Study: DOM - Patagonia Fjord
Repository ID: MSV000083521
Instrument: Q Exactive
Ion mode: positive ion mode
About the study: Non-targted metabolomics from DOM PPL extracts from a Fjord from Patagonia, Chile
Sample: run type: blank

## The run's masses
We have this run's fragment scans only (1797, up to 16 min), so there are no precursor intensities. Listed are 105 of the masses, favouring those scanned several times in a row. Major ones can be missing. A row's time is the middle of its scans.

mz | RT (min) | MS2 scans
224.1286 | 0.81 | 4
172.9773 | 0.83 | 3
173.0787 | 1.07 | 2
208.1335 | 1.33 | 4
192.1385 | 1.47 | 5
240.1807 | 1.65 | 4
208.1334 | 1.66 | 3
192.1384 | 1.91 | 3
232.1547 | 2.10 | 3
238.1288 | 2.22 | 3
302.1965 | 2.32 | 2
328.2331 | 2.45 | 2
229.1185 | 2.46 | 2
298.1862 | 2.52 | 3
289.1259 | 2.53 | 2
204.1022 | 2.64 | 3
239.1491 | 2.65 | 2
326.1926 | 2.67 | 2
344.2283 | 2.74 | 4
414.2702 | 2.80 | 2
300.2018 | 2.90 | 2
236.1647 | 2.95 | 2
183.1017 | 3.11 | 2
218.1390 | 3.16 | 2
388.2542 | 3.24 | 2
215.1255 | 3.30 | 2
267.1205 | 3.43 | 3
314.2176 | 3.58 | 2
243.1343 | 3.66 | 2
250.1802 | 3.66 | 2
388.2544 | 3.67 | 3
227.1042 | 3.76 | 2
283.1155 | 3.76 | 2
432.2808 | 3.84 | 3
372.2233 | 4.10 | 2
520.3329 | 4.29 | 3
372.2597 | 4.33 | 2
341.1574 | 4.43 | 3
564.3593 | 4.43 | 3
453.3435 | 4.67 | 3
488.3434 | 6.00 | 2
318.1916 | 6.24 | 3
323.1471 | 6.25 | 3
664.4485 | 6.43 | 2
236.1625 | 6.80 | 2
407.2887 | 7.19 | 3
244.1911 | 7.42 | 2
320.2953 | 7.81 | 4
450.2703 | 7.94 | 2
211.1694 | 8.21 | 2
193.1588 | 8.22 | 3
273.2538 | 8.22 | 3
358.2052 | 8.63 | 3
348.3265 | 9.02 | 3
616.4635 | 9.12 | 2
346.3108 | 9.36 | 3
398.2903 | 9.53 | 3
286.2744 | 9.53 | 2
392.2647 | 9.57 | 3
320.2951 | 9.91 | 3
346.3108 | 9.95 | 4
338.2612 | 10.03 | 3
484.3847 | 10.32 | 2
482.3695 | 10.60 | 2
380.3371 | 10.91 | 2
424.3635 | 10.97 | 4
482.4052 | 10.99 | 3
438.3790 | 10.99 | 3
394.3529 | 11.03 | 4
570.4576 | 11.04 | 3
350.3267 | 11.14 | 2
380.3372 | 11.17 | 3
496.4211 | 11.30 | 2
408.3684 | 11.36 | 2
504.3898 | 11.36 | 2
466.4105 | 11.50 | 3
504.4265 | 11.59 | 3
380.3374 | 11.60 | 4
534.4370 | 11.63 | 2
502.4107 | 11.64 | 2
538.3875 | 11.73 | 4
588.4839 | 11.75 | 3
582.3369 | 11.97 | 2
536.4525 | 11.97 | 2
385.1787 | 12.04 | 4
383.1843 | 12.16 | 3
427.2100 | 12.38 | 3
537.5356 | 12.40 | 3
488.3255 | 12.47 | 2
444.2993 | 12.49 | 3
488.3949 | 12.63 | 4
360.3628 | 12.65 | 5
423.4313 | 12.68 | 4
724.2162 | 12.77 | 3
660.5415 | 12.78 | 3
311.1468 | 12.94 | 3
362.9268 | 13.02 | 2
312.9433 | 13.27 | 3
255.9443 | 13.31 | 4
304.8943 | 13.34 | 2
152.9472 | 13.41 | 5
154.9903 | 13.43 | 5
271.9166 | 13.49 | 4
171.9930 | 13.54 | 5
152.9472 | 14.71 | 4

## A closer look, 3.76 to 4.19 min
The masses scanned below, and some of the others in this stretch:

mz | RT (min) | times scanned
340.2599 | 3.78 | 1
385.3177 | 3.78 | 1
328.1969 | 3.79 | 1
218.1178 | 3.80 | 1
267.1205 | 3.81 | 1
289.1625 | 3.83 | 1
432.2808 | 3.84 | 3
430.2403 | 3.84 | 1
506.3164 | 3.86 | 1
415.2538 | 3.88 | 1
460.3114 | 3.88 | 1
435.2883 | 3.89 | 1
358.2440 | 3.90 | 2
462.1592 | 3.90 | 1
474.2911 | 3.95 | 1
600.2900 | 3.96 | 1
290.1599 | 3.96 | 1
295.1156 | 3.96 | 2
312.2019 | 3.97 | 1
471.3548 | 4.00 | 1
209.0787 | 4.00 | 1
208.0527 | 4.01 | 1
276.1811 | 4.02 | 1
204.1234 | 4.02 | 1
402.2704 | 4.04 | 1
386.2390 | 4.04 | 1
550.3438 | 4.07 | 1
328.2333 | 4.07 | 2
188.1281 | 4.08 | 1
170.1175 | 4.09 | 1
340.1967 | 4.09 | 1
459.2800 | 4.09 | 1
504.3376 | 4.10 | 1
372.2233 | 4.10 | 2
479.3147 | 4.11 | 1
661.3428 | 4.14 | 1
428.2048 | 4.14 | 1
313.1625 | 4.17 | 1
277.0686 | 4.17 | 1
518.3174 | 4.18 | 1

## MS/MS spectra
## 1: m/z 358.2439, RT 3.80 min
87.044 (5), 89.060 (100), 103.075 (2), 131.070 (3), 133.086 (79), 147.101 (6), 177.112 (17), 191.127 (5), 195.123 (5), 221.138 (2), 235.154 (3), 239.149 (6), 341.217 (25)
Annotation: Ion C15H36NO8+, likely [M+NH4]+ of C15H32O8; structure open. (p = 1.00).
Peaks:
m/z 87.044 C4H7O2+
m/z 89.060 C4H9O2+
m/z 133.086 C6H13O3+
m/z 147.101 C7H15O3+
m/z 177.112 C8H17O4+
m/z 191.127 C9H19O4+
m/z 195.123 C8H19O5+
m/z 239.149 C10H23O6+
m/z 341.217 C15H33O8+ loss of NH3

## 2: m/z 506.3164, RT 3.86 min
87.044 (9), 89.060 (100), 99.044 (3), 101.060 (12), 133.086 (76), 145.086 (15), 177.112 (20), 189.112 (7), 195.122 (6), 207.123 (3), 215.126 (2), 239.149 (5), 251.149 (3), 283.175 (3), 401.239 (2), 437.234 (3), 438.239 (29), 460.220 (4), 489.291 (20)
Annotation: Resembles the [M+NH4]+ spectrum of undecaethylene glycol (OCCOCCOCCOCCOCCOCCOCCOCCOCCOCCOCCO, m/z 520.3328); the precursor differs by -CH2. So [M+NH4]+ of C21H44O12. The scaffold is a hypothesis.
Peaks:
m/z 87.044 C4H7O2+
m/z 89.060 C4H9O2+
m/z 133.086 C6H13O3+
m/z 177.112 C8H17O4+
m/z 207.123 C9H19O5+
m/z 489.291 C21H45O12+ loss of NH3

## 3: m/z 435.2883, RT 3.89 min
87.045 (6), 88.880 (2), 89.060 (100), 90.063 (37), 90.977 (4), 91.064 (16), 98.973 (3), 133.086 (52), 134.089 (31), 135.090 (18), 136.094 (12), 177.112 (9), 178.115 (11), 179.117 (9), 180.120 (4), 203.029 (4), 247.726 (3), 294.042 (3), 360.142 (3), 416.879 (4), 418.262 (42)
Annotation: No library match. Ranked ion formulas (unconfirmed): C21H43N2O5S+ 0.38. Losses from the precursor: NH3 to 418.262. Low-mass fragments fit 133.086 C6H13O3+, 89.060 C4H9O2+, 87.045 C4H7O2+.

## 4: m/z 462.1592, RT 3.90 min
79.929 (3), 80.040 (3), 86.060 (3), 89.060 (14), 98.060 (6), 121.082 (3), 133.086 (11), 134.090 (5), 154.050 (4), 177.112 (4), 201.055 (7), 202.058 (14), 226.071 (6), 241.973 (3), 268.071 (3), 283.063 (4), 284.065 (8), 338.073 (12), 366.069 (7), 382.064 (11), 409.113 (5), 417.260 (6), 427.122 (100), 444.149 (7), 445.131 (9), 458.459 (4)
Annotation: Ion formula probably C23H26ClFN3O4+. (p = 0.58).
Peaks:
m/z 98.060 C5H8NO+
m/z 202.058 C4H13ClN3O4+
m/z 338.073 C20H14ClFNO+
m/z 366.069 C21H14ClFNO2+
m/z 409.113 C23H19ClFN2O2+ loss of 2 H2O + NH3
m/z 427.122 C23H21ClFN2O3+ loss of H2O + NH3
m/z 444.149 C23H24ClFN3O3+ loss of H2O

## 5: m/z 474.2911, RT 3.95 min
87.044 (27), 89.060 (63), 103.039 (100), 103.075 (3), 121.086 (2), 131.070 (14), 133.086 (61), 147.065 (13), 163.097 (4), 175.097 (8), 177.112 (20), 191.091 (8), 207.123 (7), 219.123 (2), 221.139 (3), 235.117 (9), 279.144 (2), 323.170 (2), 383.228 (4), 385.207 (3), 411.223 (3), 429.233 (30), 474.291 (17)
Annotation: Ion C20H44NO11+, likely [M+NH4]+ of C20H40O11; structure open. (p = 0.98).
Chance of each structure for C20H40O11 [M+NH4]+:
CCOC(=O)COCCOCCOCCOCCOCCOCCOCCOCCO (in silico) (19%)
none of these (81%)
Peaks:
m/z 87.044 C4H7O2+
m/z 89.060 C4H9O2+
m/z 103.039 C4H7O3+
m/z 131.070 C6H11O3+
m/z 133.086 C6H13O3+
m/z 147.065 C6H11O4+
m/z 163.097 C7H15O4+
m/z 175.097 C8H15O4+
m/z 177.112 C8H17O4+
m/z 191.091 C8H15O5+
m/z 207.123 C9H19O5+
m/z 235.117 C10H19O6+
m/z 429.233 C18H37O11+ loss of C2H7N
m/z 474.291 precursor

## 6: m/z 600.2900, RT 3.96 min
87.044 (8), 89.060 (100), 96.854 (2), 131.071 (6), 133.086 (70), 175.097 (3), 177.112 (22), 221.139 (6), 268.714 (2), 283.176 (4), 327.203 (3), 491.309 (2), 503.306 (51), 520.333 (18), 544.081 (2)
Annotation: [M+NH4]+ of C22H46O15S; best candidate, uncertain: O=S(=O)(O)OCCOCCOCCOCCOCCOCCOCCOCCOCCOCCOCCO. (p = 0.67).
Chance of each structure for C22H46O15S [M+NH4]+:
O=S(=O)(O)OCCOCCOCCOCCOCCOCCOCCOCCOCCOCCOCCO (67%)
none of these (33%)
Peaks:
m/z 87.044 C4H7O2+
m/z 89.060 C4H9O2+
m/z 131.071 C6H11O3+
m/z 133.086 C6H13O3+
m/z 177.112 C8H17O4+
m/z 221.139 C10H21O5+
m/z 503.306 C22H47O12+ loss of H3NO3S

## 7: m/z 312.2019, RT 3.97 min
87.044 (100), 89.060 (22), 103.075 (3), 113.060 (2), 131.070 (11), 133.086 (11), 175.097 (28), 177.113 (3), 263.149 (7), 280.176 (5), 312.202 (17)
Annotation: Ion C13H30NO7+, likely [M+NH4]+ of C13H26O7; structure open. (p = 0.98).
Chance of each structure for C13H26O7 [M+NH4]+:
COCCOCCOCCOCCOCCOC(C)=O (18%)
2-methoxy-1,4,7,10,13,16-hexaoxacyclooctadecane, COC1COCCOCCOCCOCCOCCO1 (7%)
COCCOCCOCCOCCOCCOCC=O (3%)
none of these (72%)
Peaks:
m/z 87.044 C4H7O2+
m/z 89.060 C4H9O2+
m/z 131.070 C6H11O3+
m/z 133.086 C6H13O3+
m/z 263.149 C12H23O6+
m/z 280.176 C12H26NO6+ loss of CH4O
m/z 312.202 precursor

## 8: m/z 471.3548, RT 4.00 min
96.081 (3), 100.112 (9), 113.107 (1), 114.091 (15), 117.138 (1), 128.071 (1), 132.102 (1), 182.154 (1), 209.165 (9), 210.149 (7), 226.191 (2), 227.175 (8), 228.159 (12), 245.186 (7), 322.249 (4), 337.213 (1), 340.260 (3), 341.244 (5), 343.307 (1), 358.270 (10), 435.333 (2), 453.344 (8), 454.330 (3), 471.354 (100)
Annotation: [M+H]+ of C24H46N4O5, probably NCCCCCC(=O)NCCCCCC(=O)NCCCCCC(=O)NCCCCCC(=O)O. (p = 0.77). Class: Fatty Acyls.
Chance of each structure for C24H46N4O5 [M+H]+:
NCCCCCC(=O)NCCCCCC(=O)NCCCCCC(=O)NCCCCCC(=O)O (77%)
none of these (23%)
Peaks:
m/z 96.081 C6H10N+
m/z 100.112 C6H14N+
m/z 113.107 C6H13N2+
m/z 114.091 C6H12NO+
m/z 117.138 C6H17N2+
m/z 128.071 C6H10NO2+
m/z 132.102 C6H14NO2+
m/z 182.154 C11H20NO+
m/z 209.165 C12H21N2O+
m/z 210.149 C12H20NO2+
m/z 226.191 C12H24N3O+
m/z 227.175 C12H23N2O2+
m/z 228.159 C12H22NO3+
m/z 245.186 C12H25N2O3+
m/z 322.249 C18H32N3O2+
m/z 340.260 C18H34N3O3+
m/z 341.244 C18H33N2O4+
m/z 343.307 C18H39N4O2+
m/z 358.270 C18H36N3O4+
m/z 435.333 C24H43N4O3+ loss of 2 H2O
m/z 453.344 C24H45N4O4+ loss of H2O
m/z 471.354 precursor

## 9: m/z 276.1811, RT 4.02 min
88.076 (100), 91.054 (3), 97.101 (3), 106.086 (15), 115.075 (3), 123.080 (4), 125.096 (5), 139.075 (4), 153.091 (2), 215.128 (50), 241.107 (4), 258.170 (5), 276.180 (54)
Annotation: Ion C13H26NO5+, likely [M+H]+ of C13H25NO5; structure open. (p = 0.99).
Chance of each structure for C13H25NO5 [M+H]+:
O=C(O)CCCCCCCC(=O)OCCNCCO (in silico) (20%)
none of these (80%)
Peaks:
m/z 88.076 C4H10NO+
m/z 106.086 C4H12NO2+
m/z 125.096 C8H13O+
m/z 139.075 C8H11O2+
m/z 215.128 C11H19O4+ loss of C2H7NO
m/z 258.170 C13H24NO4+ loss of H2O
m/z 276.180 precursor

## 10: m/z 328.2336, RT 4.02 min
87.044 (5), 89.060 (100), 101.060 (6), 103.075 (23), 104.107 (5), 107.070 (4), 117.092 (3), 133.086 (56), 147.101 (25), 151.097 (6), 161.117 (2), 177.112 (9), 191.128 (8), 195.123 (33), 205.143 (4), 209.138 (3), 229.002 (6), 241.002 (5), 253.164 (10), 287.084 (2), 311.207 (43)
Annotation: Ion C14H34NO7+, likely [M+NH4]+ of C14H30O7; structure open. (p = 0.99). Class: Organooxygen compounds.
Chance of each structure for C14H30O7 [M+NH4]+:
OCCCOCCOCCOCCOCCOCCCO (10%)
OCCCOCCCOCCOCCOCCOCCO (in silico) (5%)
CC(O)COC(C)COCCOCCOCCOCCO (in silico) (4%)
none of these (81%)
Peaks:
m/z 87.044 C4H7O2+
m/z 89.060 C4H9O2+
m/z 101.060 C5H9O2+
m/z 103.075 C5H11O2+
m/z 133.086 C6H13O3+
m/z 147.101 C7H15O3+
m/z 151.097 C6H15O4+
m/z 177.112 C8H17O4+
m/z 195.123 C8H19O5+
m/z 253.164 C11H25O6+ loss of C3H9NO
m/z 311.207 C14H31O7+ loss of NH3

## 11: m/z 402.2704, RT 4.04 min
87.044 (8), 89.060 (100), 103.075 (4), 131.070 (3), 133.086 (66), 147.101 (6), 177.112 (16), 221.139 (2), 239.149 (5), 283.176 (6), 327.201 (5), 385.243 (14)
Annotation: Ion C17H40NO9+, likely [M+NH4]+ of C17H36O9; structure open. (p = 0.97).
Chance of each structure for C17H36O9 [M+NH4]+:
COCCOCCOCCOCCOCCOCCOCCOCCO (23%)
OCCOCCOCCOCCCOCCOCCOCCOCCO (in silico) (6%)
OCCOCCOCCCOCCOCCOCCOCCOCCO (in silico) (3%)
none of these (68%)
Peaks:
m/z 87.044 C4H7O2+
m/z 89.060 C4H9O2+
m/z 133.086 C6H13O3+
m/z 147.101 C7H15O3+
m/z 177.112 C8H17O4+
m/z 239.149 C10H23O6+
m/z 283.176 C12H27O7+
m/z 327.201 C14H31O8+ loss of C3H9NO
m/z 385.243 C17H37O9+ loss of NH3

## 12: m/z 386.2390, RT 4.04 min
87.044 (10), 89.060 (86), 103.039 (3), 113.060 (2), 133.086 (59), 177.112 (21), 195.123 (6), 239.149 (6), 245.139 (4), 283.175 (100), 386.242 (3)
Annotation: Ion C16H36NO9+, likely [M+NH4]+ of C16H32O9; structure open. (p = 0.94).
Chance of each structure for C16H32O9 [M+NH4]+:
COC(=O)CCOCCOCCOCCOCCOCCOCCO (13%)
none of these (87%)
Peaks:
m/z 87.044 C4H7O2+
m/z 89.060 C4H9O2+
m/z 133.086 C6H13O3+
m/z 177.112 C8H17O4+
m/z 195.123 C8H19O5+
m/z 239.149 C10H23O6+
m/z 283.175 C12H27O7+
m/z 386.242 precursor

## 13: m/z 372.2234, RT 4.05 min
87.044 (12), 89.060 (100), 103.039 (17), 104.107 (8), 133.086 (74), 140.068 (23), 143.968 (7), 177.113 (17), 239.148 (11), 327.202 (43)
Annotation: Ion C15H34NO9+, likely [M+NH4]+ of C15H30O9; structure open. (p = 0.93).
Chance of each structure for C15H30O9 [M+NH4]+:
O=C(O)CCOCCOCCOCCOCCOCCOCCO (43%)
COC(=O)COCCOCCOCCOCCOCCOCCO (9%)
none of these (48%)
Peaks:
m/z 87.044 C4H7O2+
m/z 89.060 C4H9O2+
m/z 103.039 C4H7O3+
m/z 133.086 C6H13O3+
m/z 177.113 C8H17O4+
m/z 239.148 C10H23O6+
m/z 327.202 C14H31O8+ loss of CH3NO

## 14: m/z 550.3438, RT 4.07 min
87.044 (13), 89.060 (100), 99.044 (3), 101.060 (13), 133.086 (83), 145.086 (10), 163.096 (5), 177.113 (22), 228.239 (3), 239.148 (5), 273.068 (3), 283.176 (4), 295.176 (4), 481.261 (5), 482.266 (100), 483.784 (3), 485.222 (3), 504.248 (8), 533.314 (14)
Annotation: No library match. No formula scored well. Low-mass fragments fit 145.086 C7H13O3+, 133.086 C6H13O3+, 101.060 C5H9O2+, 89.060 C4H9O2+, 87.044 C4H7O2+.

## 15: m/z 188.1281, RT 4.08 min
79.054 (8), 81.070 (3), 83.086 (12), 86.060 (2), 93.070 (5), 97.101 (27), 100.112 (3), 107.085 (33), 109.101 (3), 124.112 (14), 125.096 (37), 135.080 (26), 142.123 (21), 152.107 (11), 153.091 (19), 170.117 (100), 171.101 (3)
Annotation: [M+H]+ of C9H17NO3; best candidate, uncertain: 9-amino-9-oxononanoic acid, NC(=O)CCCCCCCC(=O)O. (p = 0.53).
Chance of each structure for C9H17NO3 [M+H]+:
9-amino-9-oxononanoic acid, NC(=O)CCCCCCCC(=O)O (53%)
8-amino-7-oxononanoic acid, CC(N)C(=O)CCCCCC(=O)O (7%)
8-amino-2-methyl-8-oxooctanoic acid, CC(CCCCCC(N)=O)C(=O)O (5%)
none of these (35%)
Peaks:
m/z 79.054 C6H7+
m/z 83.086 C6H11+
m/z 93.070 C7H9+
m/z 97.101 C7H13+ loss of C2H5NO3
m/z 107.085 C8H11+
m/z 124.112 C8H14N+ loss of CH2O2 + H2O
m/z 125.096 C8H13O+ loss of CH5NO2
m/z 135.080 C9H11O+ loss of 2 H2O + NH3
m/z 142.123 C8H16NO+ loss of CH2O2
m/z 152.107 C9H14NO+ loss of 2 H2O
m/z 153.091 C9H13O2+ loss of H2O + NH3
m/z 170.117 C9H16NO2+ loss of H2O

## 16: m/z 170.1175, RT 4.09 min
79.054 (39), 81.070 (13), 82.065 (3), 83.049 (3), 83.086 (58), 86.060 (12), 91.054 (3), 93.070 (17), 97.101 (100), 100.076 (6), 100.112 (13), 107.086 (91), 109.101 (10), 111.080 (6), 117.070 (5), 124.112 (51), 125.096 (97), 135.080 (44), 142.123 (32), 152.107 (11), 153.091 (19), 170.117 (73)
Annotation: Elutes with scan 15, and the two masses fit one molecule, C9H17NO3, as [M+H]+ there and [M+H-H2O]+ here. The ion is then C9H16NO2+.
Peaks:
m/z 79.054 C6H7+ loss of C3H9NO2
m/z 81.070 C6H9+ loss of C3H7NO2
m/z 83.086 C6H11+ loss of C3H5NO2
m/z 86.060 C4H8NO+ loss of C5H8O
m/z 93.070 C7H9+ loss of C2H7NO2
m/z 97.101 C7H13+ loss of C2H3NO2
m/z 100.076 C5H10NO+ loss of C4H6O
m/z 100.112 C6H14N+ loss of C3H2O2
m/z 107.086 C8H11+ loss of CH5NO2
m/z 109.101 C8H13+ loss of CH3NO2
m/z 111.080 C7H11O+ loss of C2H5NO
m/z 117.070 C9H9+ loss of 2 H2O + NH3
m/z 124.112 C8H14N+ loss of CH2O2
m/z 125.096 C8H13O+ loss of CH3NO
m/z 135.080 C9H11O+ loss of H2O + NH3
m/z 142.123 C8H16NO+ loss of CO
m/z 152.107 C9H14NO+ loss of H2O
m/z 153.091 C9H13O2+ loss of NH3
m/z 170.117 precursor

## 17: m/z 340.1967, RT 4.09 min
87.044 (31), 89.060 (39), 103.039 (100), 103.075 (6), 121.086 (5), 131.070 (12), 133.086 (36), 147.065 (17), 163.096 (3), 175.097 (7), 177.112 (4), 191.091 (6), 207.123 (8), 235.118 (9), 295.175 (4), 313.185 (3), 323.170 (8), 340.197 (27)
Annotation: [M+NH4]+ of C14H26O8; best candidate, uncertain: 1,4,7,10,13,16,19-heptaoxacyclohenicosan-2-one, O=C1COCCOCCOCCOCCOCCOCCO1. (p = 0.64).
Chance of each structure for C14H26O8 [M+NH4]+:
1,4,7,10,13,16,19-heptaoxacyclohenicosan-2-one, O=C1COCCOCCOCCOCCOCCOCCO1 (64%)
none of these (36%)
Peaks:
m/z 87.044 C4H7O2+
m/z 89.060 C4H9O2+
m/z 103.039 C4H7O3+
m/z 103.075 C5H11O2+
m/z 121.086 C5H13O3+
m/z 131.070 C6H11O3+
m/z 133.086 C6H13O3+
m/z 147.065 C6H11O4+
m/z 175.097 C8H15O4+
m/z 191.091 C8H15O5+
m/z 207.123 C9H19O5+
m/z 235.118 C10H19O6+
m/z 323.170 C14H27O8+ loss of NH3
m/z 340.197 precursor

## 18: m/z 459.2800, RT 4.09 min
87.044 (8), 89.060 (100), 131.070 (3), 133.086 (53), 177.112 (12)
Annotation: Best structure, with high confidence: decaethylene glycol, OCCOCCOCCOCCOCCOCCOCCOCCOCCOCCO (C20H42O11, [M+H]+). (p = 0.92). Class: Organooxygen compounds.
Chance of each structure for C20H42O11 [M+H]+:
decaethylene glycol, OCCOCCOCCOCCOCCOCCOCCOCCOCCOCCO (92%)
none of these (8%)
Peaks:
m/z 87.044 C4H7O2+
m/z 89.060 C4H9O2+
m/z 133.086 C6H13O3+
m/z 177.112 C8H17O4+

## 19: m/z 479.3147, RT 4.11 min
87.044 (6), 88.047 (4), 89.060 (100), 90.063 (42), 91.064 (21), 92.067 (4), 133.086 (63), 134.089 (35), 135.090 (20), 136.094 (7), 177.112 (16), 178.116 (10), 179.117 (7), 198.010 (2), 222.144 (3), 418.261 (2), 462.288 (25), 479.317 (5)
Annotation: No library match. No formula scored well. Losses from the precursor: NH3 to 462.288. Low-mass fragments fit 133.086 C6H13O3+, 89.060 C4H9O2+, 87.044 C4H7O2+.

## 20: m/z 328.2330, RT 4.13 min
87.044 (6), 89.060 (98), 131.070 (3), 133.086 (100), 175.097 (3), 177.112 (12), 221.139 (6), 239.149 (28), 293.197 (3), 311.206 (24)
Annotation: Ion C14H34NO7+, likely [M+NH4]+ of C14H30O7; structure open. (p = 0.92). Class: Organooxygen compounds.
Chance of each structure for C14H30O7 [M+NH4]+:
CCOCCOCCOCCOCCOCCOCCO (48%)
CCC(O)COCCOCCOCCOCCOCCO (3%)
none of these (49%)
Peaks:
m/z 87.044 C4H7O2+
m/z 89.060 C4H9O2+
m/z 133.086 C6H13O3+
m/z 177.112 C8H17O4+
m/z 239.149 C10H23O6+ loss of C4H11NO
m/z 311.206 C14H31O7+ loss of NH3

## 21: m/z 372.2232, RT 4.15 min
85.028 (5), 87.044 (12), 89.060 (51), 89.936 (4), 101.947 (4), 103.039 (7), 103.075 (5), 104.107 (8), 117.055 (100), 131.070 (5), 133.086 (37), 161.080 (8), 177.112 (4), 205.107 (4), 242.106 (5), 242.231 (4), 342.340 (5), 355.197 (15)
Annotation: The ion is C15H34NO9+. (p = 1.00). Class: Carboxylic acids and derivatives.
Peaks:
m/z 85.028 C4H5O2+
m/z 87.044 C4H7O2+
m/z 89.060 C4H9O2+
m/z 103.039 C4H7O3+
m/z 103.075 C5H11O2+
m/z 117.055 C5H9O3+
m/z 131.070 C6H11O3+
m/z 133.086 C6H13O3+
m/z 161.080 C7H13O4+
m/z 177.112 C8H17O4+
m/z 355.197 C15H31O9+ loss of NH3

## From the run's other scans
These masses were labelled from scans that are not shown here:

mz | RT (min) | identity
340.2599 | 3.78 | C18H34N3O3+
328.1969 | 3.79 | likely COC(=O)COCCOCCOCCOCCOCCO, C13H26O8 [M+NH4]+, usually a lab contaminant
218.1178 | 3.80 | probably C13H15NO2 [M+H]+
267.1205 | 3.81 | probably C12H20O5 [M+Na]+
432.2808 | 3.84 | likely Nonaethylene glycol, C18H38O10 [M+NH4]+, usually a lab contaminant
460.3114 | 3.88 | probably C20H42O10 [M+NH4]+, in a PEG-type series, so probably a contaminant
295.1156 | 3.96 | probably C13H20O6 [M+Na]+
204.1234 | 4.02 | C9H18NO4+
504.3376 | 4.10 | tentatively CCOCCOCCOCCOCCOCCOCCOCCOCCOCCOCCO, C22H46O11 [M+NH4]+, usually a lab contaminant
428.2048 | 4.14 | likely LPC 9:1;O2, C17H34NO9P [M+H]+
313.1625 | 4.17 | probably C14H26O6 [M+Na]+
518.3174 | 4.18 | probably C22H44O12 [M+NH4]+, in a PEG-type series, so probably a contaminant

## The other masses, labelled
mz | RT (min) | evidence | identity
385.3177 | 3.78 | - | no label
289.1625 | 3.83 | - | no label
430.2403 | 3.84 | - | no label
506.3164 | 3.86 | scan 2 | probably C21H44O12 [M+NH4]+, in a PEG-type series, so probably a contaminant
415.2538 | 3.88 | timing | probably [M+H]+ of the molecule that gives 432.2808 (likely Nonaethylene glycol), usually a lab contaminant
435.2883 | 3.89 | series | likely a PEG-type polymer or detergent, in a series 44.026 Da apart in neutral mass
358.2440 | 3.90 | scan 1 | probably C15H32O8 [M+NH4]+, in a PEG-type series, so probably a contaminant
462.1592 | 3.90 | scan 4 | tentatively C23H26ClFN3O4+
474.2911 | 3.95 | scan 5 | probably C20H40O11 [M+NH4]+, in a PEG-type series, so probably a contaminant
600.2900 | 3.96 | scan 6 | tentatively O=S(=O)(O)OCCOCCOCCOCCOCCOCCOCCOCCOCCOCCOCCO, C22H46O15S [M+NH4]+, usually a lab contaminant
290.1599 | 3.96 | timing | probably [M+NH4]+ of the molecule that gives 295.1156 (C13H20O6)
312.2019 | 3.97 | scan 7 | probably C13H26O7 [M+NH4]+
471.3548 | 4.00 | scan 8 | likely NCCCCCC(=O)NCCCCCC(=O)NCCCCCC(=O)NCCCCCC(=O)O, C24H46N4O5 [M+H]+, usually a lab contaminant
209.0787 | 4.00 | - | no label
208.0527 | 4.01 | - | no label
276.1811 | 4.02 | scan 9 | probably C13H25NO5 [M+H]+
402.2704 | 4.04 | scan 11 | probably C17H36O9 [M+NH4]+, in a PEG-type series, so probably a contaminant
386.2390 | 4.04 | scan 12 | probably C16H32O9 [M+NH4]+, in a PEG-type series, so probably a contaminant
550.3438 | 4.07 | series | likely a PEG-type polymer or detergent, in a series 44.026 Da apart in neutral mass
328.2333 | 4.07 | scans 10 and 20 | probably C14H30O7 [M+NH4]+
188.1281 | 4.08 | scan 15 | tentatively 9-amino-9-oxononanoic acid, C9H17NO3 [M+H]+
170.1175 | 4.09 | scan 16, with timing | probably [M+H-H2O]+ of the molecule that gives 188.1281 (tentatively 9-amino-9-oxononanoic acid)
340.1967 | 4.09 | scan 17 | tentatively 1,4,7,10,13,16,19-heptaoxacyclohenicosan-2-one, C14H26O8 [M+NH4]+, usually a lab contaminant
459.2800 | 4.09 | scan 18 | decaethylene glycol, C20H42O11 [M+H]+, usually a lab contaminant
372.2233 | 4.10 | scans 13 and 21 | probably C15H30O9 [M+NH4]+, in a PEG-type series, so probably a contaminant
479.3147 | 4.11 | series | likely a PEG-type polymer or detergent, in a series 44.026 Da apart in neutral mass
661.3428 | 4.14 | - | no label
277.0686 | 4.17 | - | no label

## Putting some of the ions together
- At 3.84 min, 2 masses probably come from one molecule, likely Nonaethylene glycol (C18H38O10), usually a lab contaminant: 432.2808 [M+NH4]+ and 415.2538 [M+H]+.
- At 3.96 min, 2 masses probably come from one molecule, C13H20O6: 295.1156 [M+Na]+ and 290.1599 [M+NH4]+.
- At 4.08 min, 2 masses probably come from one molecule, tentatively 9-amino-9-oxononanoic acid (C9H17NO3): 188.1281 [M+H]+ and 170.1175 [M+H-H2O]+.